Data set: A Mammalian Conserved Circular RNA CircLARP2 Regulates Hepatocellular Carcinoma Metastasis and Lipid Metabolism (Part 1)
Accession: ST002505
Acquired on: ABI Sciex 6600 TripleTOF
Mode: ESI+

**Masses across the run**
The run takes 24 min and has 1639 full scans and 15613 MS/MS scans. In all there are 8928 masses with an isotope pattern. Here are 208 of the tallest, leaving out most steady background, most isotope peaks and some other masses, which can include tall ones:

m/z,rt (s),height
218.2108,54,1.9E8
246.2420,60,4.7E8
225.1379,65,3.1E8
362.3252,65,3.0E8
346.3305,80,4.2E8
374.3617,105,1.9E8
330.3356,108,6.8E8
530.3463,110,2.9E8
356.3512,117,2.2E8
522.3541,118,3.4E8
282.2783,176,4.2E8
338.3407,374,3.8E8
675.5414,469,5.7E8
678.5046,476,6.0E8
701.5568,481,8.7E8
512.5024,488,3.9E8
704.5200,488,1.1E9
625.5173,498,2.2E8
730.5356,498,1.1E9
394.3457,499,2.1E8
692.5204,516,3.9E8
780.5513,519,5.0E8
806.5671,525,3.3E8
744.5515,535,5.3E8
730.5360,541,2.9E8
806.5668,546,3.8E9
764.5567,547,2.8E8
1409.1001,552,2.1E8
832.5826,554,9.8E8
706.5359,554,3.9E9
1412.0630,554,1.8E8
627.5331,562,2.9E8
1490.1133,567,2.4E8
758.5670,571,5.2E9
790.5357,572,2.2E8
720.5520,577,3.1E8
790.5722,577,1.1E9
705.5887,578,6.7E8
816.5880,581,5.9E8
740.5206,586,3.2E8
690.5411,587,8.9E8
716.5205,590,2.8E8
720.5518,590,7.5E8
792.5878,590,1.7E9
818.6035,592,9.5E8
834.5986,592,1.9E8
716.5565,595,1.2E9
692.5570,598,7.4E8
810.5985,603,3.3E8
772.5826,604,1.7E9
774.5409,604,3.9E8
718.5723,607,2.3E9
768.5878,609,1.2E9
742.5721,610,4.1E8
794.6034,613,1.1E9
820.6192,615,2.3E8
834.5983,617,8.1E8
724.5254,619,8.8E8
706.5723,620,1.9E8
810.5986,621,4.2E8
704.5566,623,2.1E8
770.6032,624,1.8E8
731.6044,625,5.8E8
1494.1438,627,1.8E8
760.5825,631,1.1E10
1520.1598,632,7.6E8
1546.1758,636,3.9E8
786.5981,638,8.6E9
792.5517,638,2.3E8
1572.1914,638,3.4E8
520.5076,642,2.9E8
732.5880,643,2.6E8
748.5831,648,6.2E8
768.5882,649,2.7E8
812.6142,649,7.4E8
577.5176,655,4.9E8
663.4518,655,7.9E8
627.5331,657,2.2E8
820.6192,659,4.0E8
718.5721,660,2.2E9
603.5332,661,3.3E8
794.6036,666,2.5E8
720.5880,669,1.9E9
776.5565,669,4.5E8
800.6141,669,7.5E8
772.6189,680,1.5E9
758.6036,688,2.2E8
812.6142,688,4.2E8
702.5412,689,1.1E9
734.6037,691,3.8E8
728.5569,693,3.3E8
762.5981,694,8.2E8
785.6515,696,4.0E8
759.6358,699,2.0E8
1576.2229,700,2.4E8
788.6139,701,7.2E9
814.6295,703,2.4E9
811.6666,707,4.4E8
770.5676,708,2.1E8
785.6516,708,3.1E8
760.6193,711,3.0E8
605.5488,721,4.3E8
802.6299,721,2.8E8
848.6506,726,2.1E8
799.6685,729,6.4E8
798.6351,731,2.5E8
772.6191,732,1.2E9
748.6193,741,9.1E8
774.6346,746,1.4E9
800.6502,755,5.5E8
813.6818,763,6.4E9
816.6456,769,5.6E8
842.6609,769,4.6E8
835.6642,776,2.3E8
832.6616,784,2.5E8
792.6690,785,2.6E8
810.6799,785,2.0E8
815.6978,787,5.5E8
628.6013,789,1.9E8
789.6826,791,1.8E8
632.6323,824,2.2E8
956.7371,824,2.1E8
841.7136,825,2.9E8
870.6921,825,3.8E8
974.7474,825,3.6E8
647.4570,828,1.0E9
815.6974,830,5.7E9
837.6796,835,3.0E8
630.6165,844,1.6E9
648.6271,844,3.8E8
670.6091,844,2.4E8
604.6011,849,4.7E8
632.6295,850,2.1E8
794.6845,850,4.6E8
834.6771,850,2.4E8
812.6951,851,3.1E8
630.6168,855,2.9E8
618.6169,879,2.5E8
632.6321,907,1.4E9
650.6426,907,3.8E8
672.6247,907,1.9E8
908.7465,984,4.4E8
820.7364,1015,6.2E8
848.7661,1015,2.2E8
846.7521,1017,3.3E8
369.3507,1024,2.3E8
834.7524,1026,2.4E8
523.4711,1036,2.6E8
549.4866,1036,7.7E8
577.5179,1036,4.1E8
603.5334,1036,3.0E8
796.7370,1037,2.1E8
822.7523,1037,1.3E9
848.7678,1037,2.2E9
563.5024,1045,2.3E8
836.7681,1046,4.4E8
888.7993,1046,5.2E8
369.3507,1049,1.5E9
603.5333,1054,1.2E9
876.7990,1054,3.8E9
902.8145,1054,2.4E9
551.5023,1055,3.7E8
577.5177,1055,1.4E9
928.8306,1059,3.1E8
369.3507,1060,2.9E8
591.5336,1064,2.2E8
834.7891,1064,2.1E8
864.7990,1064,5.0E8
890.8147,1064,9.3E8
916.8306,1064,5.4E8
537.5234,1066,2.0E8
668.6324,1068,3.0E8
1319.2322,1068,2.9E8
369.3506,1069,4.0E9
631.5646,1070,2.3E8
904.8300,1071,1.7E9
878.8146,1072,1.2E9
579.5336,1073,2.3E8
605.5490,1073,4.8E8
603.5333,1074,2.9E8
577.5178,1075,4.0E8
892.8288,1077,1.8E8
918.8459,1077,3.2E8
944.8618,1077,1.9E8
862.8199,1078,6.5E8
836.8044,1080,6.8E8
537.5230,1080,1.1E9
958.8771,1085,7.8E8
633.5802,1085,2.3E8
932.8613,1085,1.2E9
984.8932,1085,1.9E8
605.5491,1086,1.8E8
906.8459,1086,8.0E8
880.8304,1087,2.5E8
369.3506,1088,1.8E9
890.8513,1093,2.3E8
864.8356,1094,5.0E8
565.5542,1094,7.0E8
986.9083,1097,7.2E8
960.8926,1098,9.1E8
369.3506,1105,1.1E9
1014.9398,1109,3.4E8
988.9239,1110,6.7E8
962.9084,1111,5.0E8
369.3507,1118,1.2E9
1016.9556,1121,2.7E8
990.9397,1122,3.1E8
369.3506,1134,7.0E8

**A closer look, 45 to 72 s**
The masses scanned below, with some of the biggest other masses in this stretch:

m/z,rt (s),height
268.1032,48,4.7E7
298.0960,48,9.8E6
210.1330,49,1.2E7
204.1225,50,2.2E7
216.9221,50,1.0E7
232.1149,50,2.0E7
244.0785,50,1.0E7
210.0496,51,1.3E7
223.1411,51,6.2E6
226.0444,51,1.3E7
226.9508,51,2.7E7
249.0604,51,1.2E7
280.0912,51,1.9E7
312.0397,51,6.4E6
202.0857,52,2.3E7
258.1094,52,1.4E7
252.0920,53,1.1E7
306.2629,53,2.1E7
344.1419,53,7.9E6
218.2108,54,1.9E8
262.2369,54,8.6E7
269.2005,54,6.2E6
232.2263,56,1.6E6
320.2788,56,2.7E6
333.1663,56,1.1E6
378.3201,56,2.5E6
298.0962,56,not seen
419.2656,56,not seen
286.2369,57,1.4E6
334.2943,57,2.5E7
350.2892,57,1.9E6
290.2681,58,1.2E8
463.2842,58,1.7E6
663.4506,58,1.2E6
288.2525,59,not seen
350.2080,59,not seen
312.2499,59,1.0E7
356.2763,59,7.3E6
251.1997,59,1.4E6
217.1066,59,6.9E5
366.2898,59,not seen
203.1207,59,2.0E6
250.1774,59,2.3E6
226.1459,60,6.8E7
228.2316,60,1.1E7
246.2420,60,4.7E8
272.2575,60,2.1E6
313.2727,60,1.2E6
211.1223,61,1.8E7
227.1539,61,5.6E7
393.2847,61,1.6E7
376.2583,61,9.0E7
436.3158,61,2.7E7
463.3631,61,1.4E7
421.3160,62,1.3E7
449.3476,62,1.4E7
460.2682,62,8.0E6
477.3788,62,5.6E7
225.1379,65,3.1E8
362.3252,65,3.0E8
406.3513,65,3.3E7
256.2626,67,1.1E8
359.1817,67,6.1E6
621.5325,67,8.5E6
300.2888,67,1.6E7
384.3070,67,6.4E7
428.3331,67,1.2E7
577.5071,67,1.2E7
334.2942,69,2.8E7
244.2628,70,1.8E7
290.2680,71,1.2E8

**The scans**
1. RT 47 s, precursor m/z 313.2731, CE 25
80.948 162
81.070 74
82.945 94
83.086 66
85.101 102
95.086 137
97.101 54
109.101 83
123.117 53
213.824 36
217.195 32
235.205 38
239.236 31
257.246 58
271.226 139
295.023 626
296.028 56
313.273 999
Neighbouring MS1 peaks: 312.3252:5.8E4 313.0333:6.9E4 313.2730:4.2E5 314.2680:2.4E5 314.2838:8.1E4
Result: Best ion formula, uncertain: C19H37O3+.

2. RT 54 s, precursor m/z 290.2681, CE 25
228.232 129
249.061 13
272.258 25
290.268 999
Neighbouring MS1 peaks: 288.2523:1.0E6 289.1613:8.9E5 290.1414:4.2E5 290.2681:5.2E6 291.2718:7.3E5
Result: Ion formula C16H36NO3+; adduct and structure open.
Fragment ions: 228.232 C14H30NO+ (C2H6O2 lost); 272.258 C16H34NO2+ (H2O lost); 290.268 C16H36NO3+ (precursor)

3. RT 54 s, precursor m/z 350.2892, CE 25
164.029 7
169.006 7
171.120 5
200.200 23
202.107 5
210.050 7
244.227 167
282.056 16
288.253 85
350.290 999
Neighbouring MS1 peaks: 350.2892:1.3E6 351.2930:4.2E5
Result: Tentative formulas, best first: C18H40NO5+ 0.86. Under C18H40NO5+: fragments: 288.253 C16H34NO3+, 244.227 C14H30NO2+, 200.200 C12H26NO+. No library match.

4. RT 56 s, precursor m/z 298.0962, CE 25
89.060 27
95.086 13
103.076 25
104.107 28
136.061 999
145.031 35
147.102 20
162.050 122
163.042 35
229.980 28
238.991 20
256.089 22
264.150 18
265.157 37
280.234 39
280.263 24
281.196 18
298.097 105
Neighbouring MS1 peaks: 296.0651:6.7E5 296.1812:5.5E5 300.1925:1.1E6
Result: 5'-methylthioadenosine, CSCC1OC(n2cnc3c(N)ncnc32)C(O)C1O; C11H15N5O3S, [M+H]+. No standard was run. Class: 5'-deoxyribonucleosides.
Possible structures for C11H15N5O3S [M+H]+ (probability): 0.91 5'-methylthioadenosine, CSCC1OC(n2cnc3c(N)ncnc32)C(O)C1O; 0.09 none of these
Fragment ions: 136.061 C5H6N5+ protonated adenine; 298.097 C11H16N5O3S+ (precursor)

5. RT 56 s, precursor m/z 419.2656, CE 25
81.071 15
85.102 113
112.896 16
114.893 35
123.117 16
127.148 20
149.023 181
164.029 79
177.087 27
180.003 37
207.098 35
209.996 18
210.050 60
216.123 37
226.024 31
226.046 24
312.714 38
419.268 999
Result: Low-mass fragments fit 149.023 C8H5O3+, 127.148 C9H19+, 123.117 C9H15+, 85.102 C6H13+. No formula scored well. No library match.

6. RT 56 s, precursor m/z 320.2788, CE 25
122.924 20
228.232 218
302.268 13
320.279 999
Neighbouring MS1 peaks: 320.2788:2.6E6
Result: Ion formula C17H38NO4+; adduct and structure open.
Possible structures for C17H37NO4 [M+H]+ (probability): 0.12 3-[2,3-dihydroxypropyl(undecyl)amino]propane-1,2-diol, CCCCCCCCCCCN(CC(O)CO)CC(O)CO; 0.04 5-(dodecylamino)pentane-1,2,3,4-tetrol, CCCCCCCCCCCCNCC(O)C(O)C(O)CO; 0.84 none of these
Fragment ions: 228.232 C14H30NO+ (C3H8O3 lost); 302.268 C17H36NO3+ (H2O lost); 320.279 C17H38NO4+ (precursor)

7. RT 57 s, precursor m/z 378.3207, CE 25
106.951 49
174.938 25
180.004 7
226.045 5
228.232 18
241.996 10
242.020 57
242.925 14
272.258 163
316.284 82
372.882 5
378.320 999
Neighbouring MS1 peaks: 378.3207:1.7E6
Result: Ion C20H44NO5+, likely [M+H]+ of C20H43NO5; structure open.
Possible structures for C20H43NO5 [M+H]+ (probability): 0.49 CCCCCCCCCCN(CCOCCO)CCOCCOCCO; 0.51 none of these
Fragment ions: 228.232 C14H30NO+; 272.258 C16H34NO2+; 316.284 C18H38NO3+ (C2H6O2 lost); 378.320 C20H44NO5+ (precursor)

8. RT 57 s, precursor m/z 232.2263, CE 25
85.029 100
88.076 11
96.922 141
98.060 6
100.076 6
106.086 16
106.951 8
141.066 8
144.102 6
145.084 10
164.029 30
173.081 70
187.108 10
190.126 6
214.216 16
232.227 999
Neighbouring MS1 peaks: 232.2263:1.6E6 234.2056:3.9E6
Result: Mass differences fit H2O to 214.216. Low-mass fragments fit 106.086 C4H12NO2+, 88.076 C4H10NO+. No formula scored well. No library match.

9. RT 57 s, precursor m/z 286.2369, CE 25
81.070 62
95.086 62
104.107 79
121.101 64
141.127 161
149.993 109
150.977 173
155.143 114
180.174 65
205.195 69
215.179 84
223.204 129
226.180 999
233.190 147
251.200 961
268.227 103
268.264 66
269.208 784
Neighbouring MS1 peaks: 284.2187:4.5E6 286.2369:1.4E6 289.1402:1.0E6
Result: Ion formula C16H32NO3+; adduct and structure open.
Fragment ions: 81.070 C6H9+; 95.086 C7H11+; 121.101 C9H13+; 141.127 C9H17O+; 155.143 C10H19O+; 180.174 C12H22N+; 205.195 C15H25+; 215.179 C16H23+; 226.180 C13H24NO2+ (C3H8O lost); 233.190 C16H25O+ (2 H2O + NH3 lost); 251.200 C16H27O2+ (H2O + NH3 lost); 268.227 C16H30NO2+ (H2O lost)

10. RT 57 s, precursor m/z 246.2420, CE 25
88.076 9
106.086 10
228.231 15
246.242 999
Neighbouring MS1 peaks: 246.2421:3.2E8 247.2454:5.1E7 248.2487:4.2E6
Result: Ion formula C14H32NO2+; adduct and structure open. Class: Fatty Acyls.
Fragment ions: 228.231 C14H30NO+ (H2O lost); 246.242 C14H32NO2+ (precursor)

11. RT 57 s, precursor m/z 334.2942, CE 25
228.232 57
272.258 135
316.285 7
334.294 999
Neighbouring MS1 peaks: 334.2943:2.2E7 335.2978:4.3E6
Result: Ion C18H40NO4+, likely [M+H]+ of C18H39NO4; structure open.
Possible structures for C18H39NO4 [M+H]+ (probability): 0.45 2-[2-[decyl-[2-(2-hydroxyethoxy)ethyl]amino]ethoxy]ethanol, CCCCCCCCCCN(CCOCCO)CCOCCO; 0.05 OCCCCCCCCCCCCN(CCO)CCOCCO (in silico); 0.50 none of these
Fragment ions: 228.232 C14H30NO+; 272.258 C16H34NO2+ (C2H6O2 lost); 316.285 C18H38NO3+ (H2O lost); 334.294 C18H40NO4+ (precursor)

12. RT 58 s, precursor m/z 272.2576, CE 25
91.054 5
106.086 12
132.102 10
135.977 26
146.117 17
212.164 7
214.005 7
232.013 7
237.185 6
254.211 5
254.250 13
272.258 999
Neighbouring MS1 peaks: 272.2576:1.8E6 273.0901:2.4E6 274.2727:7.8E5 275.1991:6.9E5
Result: Best ion formula, uncertain: C16H34NO2+.

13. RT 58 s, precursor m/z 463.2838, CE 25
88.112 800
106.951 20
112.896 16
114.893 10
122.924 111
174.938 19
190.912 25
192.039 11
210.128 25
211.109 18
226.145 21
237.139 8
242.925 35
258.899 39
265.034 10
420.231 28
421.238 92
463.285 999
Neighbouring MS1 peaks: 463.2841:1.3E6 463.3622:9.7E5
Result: Mass differences fit C3H6 to 421.238. Low-mass fragments fit 88.112 C5H14N+. No formula scored well. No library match.

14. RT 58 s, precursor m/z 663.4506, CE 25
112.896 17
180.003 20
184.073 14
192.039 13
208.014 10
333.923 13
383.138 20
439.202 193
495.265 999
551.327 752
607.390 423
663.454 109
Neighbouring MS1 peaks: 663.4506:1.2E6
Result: C42H63O4P, seen as [M+H]+. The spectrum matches Tris(2,4-di-tert-butylphenyl)phosphate, CC(C)(C)c1ccc(OP(=O)(Oc2ccc(C(C)(C)C)cc2C(C)(C)C)Oc2ccc(C(C)(C)C)cc2C(C)(C)C)c(C(C)(C)C)c1 (MSI level 2). Isomers are not excluded. (Organic acids and derivatives > Organic phosphoric acids and derivatives).
Fragment ions: 439.202 C26H32O4P+; 495.265 C30H40O4P+; 607.390 C38H56O4P+ (C4H8 lost); 663.454 C42H64O4P+ (precursor)

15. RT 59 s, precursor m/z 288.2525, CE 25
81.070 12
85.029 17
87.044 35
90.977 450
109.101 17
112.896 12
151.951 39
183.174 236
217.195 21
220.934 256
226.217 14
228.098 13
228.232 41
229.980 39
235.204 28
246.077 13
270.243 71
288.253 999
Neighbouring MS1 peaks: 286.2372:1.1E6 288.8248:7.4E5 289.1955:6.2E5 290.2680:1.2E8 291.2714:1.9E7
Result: Best ion formula, uncertain: C16H34NO3+.

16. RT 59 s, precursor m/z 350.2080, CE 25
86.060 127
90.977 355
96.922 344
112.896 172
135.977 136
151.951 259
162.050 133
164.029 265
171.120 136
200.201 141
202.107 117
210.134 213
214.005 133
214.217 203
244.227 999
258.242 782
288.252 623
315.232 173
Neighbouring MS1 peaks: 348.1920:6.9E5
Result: Low-mass fragments fit 86.060 C4H8NO+. No formula scored well. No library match.

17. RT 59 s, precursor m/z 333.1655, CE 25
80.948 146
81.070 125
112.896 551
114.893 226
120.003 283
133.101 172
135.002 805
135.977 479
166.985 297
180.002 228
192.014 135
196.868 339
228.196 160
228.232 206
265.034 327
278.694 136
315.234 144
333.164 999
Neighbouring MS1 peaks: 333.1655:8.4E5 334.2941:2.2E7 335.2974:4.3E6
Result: Low-mass fragments fit 133.101 C10H13+, 81.070 C6H9+. No formula scored well. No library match.

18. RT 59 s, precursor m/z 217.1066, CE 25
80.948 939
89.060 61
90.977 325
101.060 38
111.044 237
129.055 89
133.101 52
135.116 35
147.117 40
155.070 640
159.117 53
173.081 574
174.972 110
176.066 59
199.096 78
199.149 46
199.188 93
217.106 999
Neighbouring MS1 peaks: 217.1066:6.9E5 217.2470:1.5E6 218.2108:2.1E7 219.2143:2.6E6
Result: Ion C10H17O5+, likely [M+H]+ of C10H16O5; structure open. The spectrum may be mixed.
Possible structures (probability): 0.29 Lactone G (AA-DEG), O=C1CCCCC(=O)OCCOCCO1 as [M+H]+; 0.05 bis(2-hydroxyethyl) hexanedioate, O=C(CCCCC(=O)OCCO)OCCO as [M+H-H2O]+; 0.66 none of these
Fragment ions: 89.060 C4H9O2+; 101.060 C5H9O2+; 111.044 C6H7O2+; 129.055 C6H9O3+ (C4H8O2 lost); 155.070 C8H11O3+ (C2H6O2 lost); 173.081 C8H13O4+ (C2H4O lost); 199.096 C10H15O4+ (H2O lost); 217.106 C10H17O5+ (precursor)

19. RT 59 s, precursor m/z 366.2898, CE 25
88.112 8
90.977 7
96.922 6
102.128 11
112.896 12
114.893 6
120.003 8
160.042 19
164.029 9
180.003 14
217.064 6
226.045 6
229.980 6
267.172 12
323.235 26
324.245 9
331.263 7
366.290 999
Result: Low-mass fragments fit 102.128 C6H16N+, 88.112 C5H14N+. No formula scored well. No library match.

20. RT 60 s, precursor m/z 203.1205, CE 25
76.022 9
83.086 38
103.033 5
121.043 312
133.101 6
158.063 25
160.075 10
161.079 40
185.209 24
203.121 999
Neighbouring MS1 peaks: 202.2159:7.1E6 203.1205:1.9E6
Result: Ion C9H19N2OS+, likely [M+H]+ of C9H18N2OS; structure open.
Fragment ions: 83.086 C6H11+; 121.043 C3H9N2OS+ (C6H10 lost); 158.063 C7H12NOS+ (C2H7N lost); 203.121 C9H19N2OS+ (precursor)

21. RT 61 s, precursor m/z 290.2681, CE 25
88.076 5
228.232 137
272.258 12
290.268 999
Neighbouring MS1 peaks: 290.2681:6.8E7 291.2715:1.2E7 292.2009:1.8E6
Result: Ion C16H36NO3+, likely [M+H]+ of C16H35NO3; structure open.
Possible structures for C16H35NO3 [M+H]+ (probability): 0.23 N,N-bis(2-hydroxyethyl)dodecan-1-amine oxide, CCCCCCCCCCCC[N+]([O-])(CCO)CCO; 0.21 2-[decyl-[2-(2-hydroxyethoxy)ethyl]amino]ethanol, CCCCCCCCCCN(CCO)CCOCCO; 0.05 1-[bis(2-hydroxyethyl)amino]dodecan-2-ol, CCCCCCCCCCC(O)CN(CCO)CCO; 0.51 none of these
Fragment ions: 228.232 C14H30NO+ (C2H6O2 lost); 272.258 C16H34NO2+ (H2O lost); 290.268 C16H36NO3+ (precursor)

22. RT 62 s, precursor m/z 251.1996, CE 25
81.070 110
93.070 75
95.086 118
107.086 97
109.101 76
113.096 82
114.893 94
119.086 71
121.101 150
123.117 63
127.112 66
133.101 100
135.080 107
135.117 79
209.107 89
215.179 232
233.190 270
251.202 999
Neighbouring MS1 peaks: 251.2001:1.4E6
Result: Ion formula C16H27O2+; adduct and structure open.
Fragment ions: 81.070 C6H9+; 93.070 C7H9+; 95.086 C7H11+; 107.086 C8H11+; 109.101 C8H13+; 113.096 C7H13O+; 119.086 C9H11+; 121.101 C9H13+; 123.117 C9H15+; 127.112 C8H15O+; 133.101 C10H13+; 135.080 C9H11O+; 135.117 C10H15+; 215.179 C16H23+ (2 H2O lost); 233.190 C16H25O+ (H2O lost); 251.202 C16H27O2+ (precursor)

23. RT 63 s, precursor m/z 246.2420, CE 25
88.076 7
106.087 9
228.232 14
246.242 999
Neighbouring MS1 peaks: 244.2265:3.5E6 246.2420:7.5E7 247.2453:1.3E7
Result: Ion formula C14H32NO2+; adduct and structure open. Class: Fatty Acyls.
Fragment ions: 228.232 C14H30NO+ (H2O lost); 246.242 C14H32NO2+ (precursor)

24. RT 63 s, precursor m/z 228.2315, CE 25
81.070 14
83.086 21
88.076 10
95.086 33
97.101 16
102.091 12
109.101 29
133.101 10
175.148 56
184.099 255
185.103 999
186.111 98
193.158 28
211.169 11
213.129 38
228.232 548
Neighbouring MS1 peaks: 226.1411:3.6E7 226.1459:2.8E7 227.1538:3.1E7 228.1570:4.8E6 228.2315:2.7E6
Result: Appears at about the same time as scan 10, whose fragments include this mass, so it may be a piece broken off in the ion source. Without that clue: Ion formula C14H30NO+; adduct and structure open. This scan alone may not settle the call. Some main peaks are unassigned, so the spectrum may be mixed. The spectrum may be mixed.

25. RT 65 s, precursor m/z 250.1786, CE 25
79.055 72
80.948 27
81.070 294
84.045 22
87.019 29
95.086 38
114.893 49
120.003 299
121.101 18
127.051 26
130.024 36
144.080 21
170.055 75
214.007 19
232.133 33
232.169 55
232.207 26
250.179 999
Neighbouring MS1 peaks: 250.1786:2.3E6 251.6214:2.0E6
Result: Mass differences fit H2O to 232.169. Low-mass fragments fit 121.101 C9H13+, 95.086 C7H11+, 84.045 C4H6NO+, 81.070 C6H9+, 79.055 C6H7+. No formula scored well. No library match.

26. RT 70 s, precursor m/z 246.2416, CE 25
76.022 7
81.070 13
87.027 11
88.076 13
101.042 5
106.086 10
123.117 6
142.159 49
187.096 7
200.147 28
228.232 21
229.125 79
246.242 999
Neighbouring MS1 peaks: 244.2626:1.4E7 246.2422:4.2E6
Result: Ion formula C14H32NO2+; adduct and structure open. This scan alone may not settle the call.

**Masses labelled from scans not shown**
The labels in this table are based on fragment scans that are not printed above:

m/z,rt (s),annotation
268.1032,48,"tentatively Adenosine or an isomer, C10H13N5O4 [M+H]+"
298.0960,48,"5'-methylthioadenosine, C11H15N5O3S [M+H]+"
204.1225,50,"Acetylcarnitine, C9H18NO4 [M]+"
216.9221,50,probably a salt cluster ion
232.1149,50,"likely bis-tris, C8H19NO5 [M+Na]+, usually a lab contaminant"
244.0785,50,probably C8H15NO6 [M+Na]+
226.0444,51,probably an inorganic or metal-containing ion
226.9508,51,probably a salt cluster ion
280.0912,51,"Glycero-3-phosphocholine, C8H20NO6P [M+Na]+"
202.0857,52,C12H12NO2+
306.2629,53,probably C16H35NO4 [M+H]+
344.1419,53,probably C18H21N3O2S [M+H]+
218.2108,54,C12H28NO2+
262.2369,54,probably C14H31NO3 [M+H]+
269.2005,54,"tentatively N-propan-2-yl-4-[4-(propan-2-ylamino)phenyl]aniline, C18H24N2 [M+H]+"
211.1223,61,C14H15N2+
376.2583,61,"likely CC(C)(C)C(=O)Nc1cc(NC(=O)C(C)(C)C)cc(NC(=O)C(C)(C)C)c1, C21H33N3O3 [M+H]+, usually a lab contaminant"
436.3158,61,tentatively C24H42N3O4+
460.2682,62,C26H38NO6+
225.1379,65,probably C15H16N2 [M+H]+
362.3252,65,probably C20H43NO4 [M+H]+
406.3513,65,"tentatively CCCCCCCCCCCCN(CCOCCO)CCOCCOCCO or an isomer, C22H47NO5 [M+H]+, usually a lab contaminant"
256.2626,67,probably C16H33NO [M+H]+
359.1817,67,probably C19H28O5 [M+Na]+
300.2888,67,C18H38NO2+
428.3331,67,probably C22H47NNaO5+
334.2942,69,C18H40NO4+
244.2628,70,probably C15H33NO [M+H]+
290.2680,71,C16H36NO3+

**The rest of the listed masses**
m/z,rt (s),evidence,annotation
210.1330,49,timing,"probably [M+H]+ of the molecule that gives 232.1149 (likely bis-tris), usually a lab contaminant"
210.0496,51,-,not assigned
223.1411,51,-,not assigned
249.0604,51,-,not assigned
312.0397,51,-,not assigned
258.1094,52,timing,probably [M+H]+ of the molecule that gives 280.0912 (Glycero-3-phosphocholine)
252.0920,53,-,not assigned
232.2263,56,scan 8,not assigned
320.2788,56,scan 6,C17H38NO4+
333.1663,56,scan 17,not assigned
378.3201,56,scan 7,probably C20H43NO5 [M+H]+
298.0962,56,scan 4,"5'-methylthioadenosine, C11H15N5O3S [M+H]+ (not in the survey scan, so doubtful)"
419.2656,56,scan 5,not assigned
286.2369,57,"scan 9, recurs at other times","C16H32NO3+ (perhaps background, or a peak's tail)"
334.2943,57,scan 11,probably C18H39NO4 [M+H]+
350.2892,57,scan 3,not assigned
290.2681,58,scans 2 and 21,probably C16H35NO3 [M+H]+
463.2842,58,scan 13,not assigned
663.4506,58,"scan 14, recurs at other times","putatively Tris(2,4-di-tert-butylphenyl)phosphate, C42H63O4P [M+H]+, usually a lab contaminant (perhaps background, or a peak's tail)"
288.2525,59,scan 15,"tentatively C16H34NO3+ (not in the survey scan, so doubtful)"
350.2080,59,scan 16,not assigned
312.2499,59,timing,probably [M+Na]+ of the molecule that gives 290.2681 (C16H35NO3)
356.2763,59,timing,probably [M+Na]+ of the molecule that gives 334.2943 (C18H39NO4)
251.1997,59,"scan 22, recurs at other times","C16H27O2+ (perhaps background, or a peak's tail)"
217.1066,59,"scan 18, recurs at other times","probably C10H16O5 [M+H]+ (the spectrum may be mixed) (perhaps background, or a peak's tail)"
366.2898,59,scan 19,not assigned
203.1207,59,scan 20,probably C9H18N2OS [M+H]+
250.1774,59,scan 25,not assigned
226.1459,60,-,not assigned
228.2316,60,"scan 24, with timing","C14H30NO+, probably an in-source fragment of the molecule that gives 246.2420 (C14H32NO2+)"
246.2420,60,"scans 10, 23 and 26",C14H32NO2+
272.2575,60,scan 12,tentatively C16H34NO2+
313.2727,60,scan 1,tentatively C19H37O3+
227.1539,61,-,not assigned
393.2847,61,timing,"probably [M+NH4]+ of the molecule that gives 376.2583 (C21H33N3O3), usually a lab contaminant"
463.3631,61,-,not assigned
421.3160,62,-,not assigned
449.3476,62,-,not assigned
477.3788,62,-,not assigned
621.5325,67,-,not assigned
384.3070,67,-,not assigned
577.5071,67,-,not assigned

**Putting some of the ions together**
- At 50 s, 2 masses probably come from one molecule, likely bis-tris (C8H19NO5), usually a lab contaminant: 232.1149 [M+Na]+ and 210.1330 [M+H]+.
- At 51 s, 2 masses probably come from one molecule, Glycero-3-phosphocholine (C8H20NO6P): 280.0912 [M+Na]+ and 258.1094 [M+H]+.
- At 57 s, 2 masses probably come from one molecule, C18H39NO4: 334.2943 [M+H]+ and 356.2763 [M+Na]+.
- At 58 s, 2 masses probably come from one molecule, C16H35NO3: 290.2681 [M+H]+ and 312.2499 [M+Na]+.
- At 61 s, 2 masses probably come from one molecule, likely CC(C)(C)C(=O)Nc1cc(NC(=O)C(C)(C)C)cc(NC(=O)C(C)(C)C)c1 (C21H33N3O3), usually a lab contaminant: 376.2583 [M+H]+ and 393.2847 [M+NH4]+.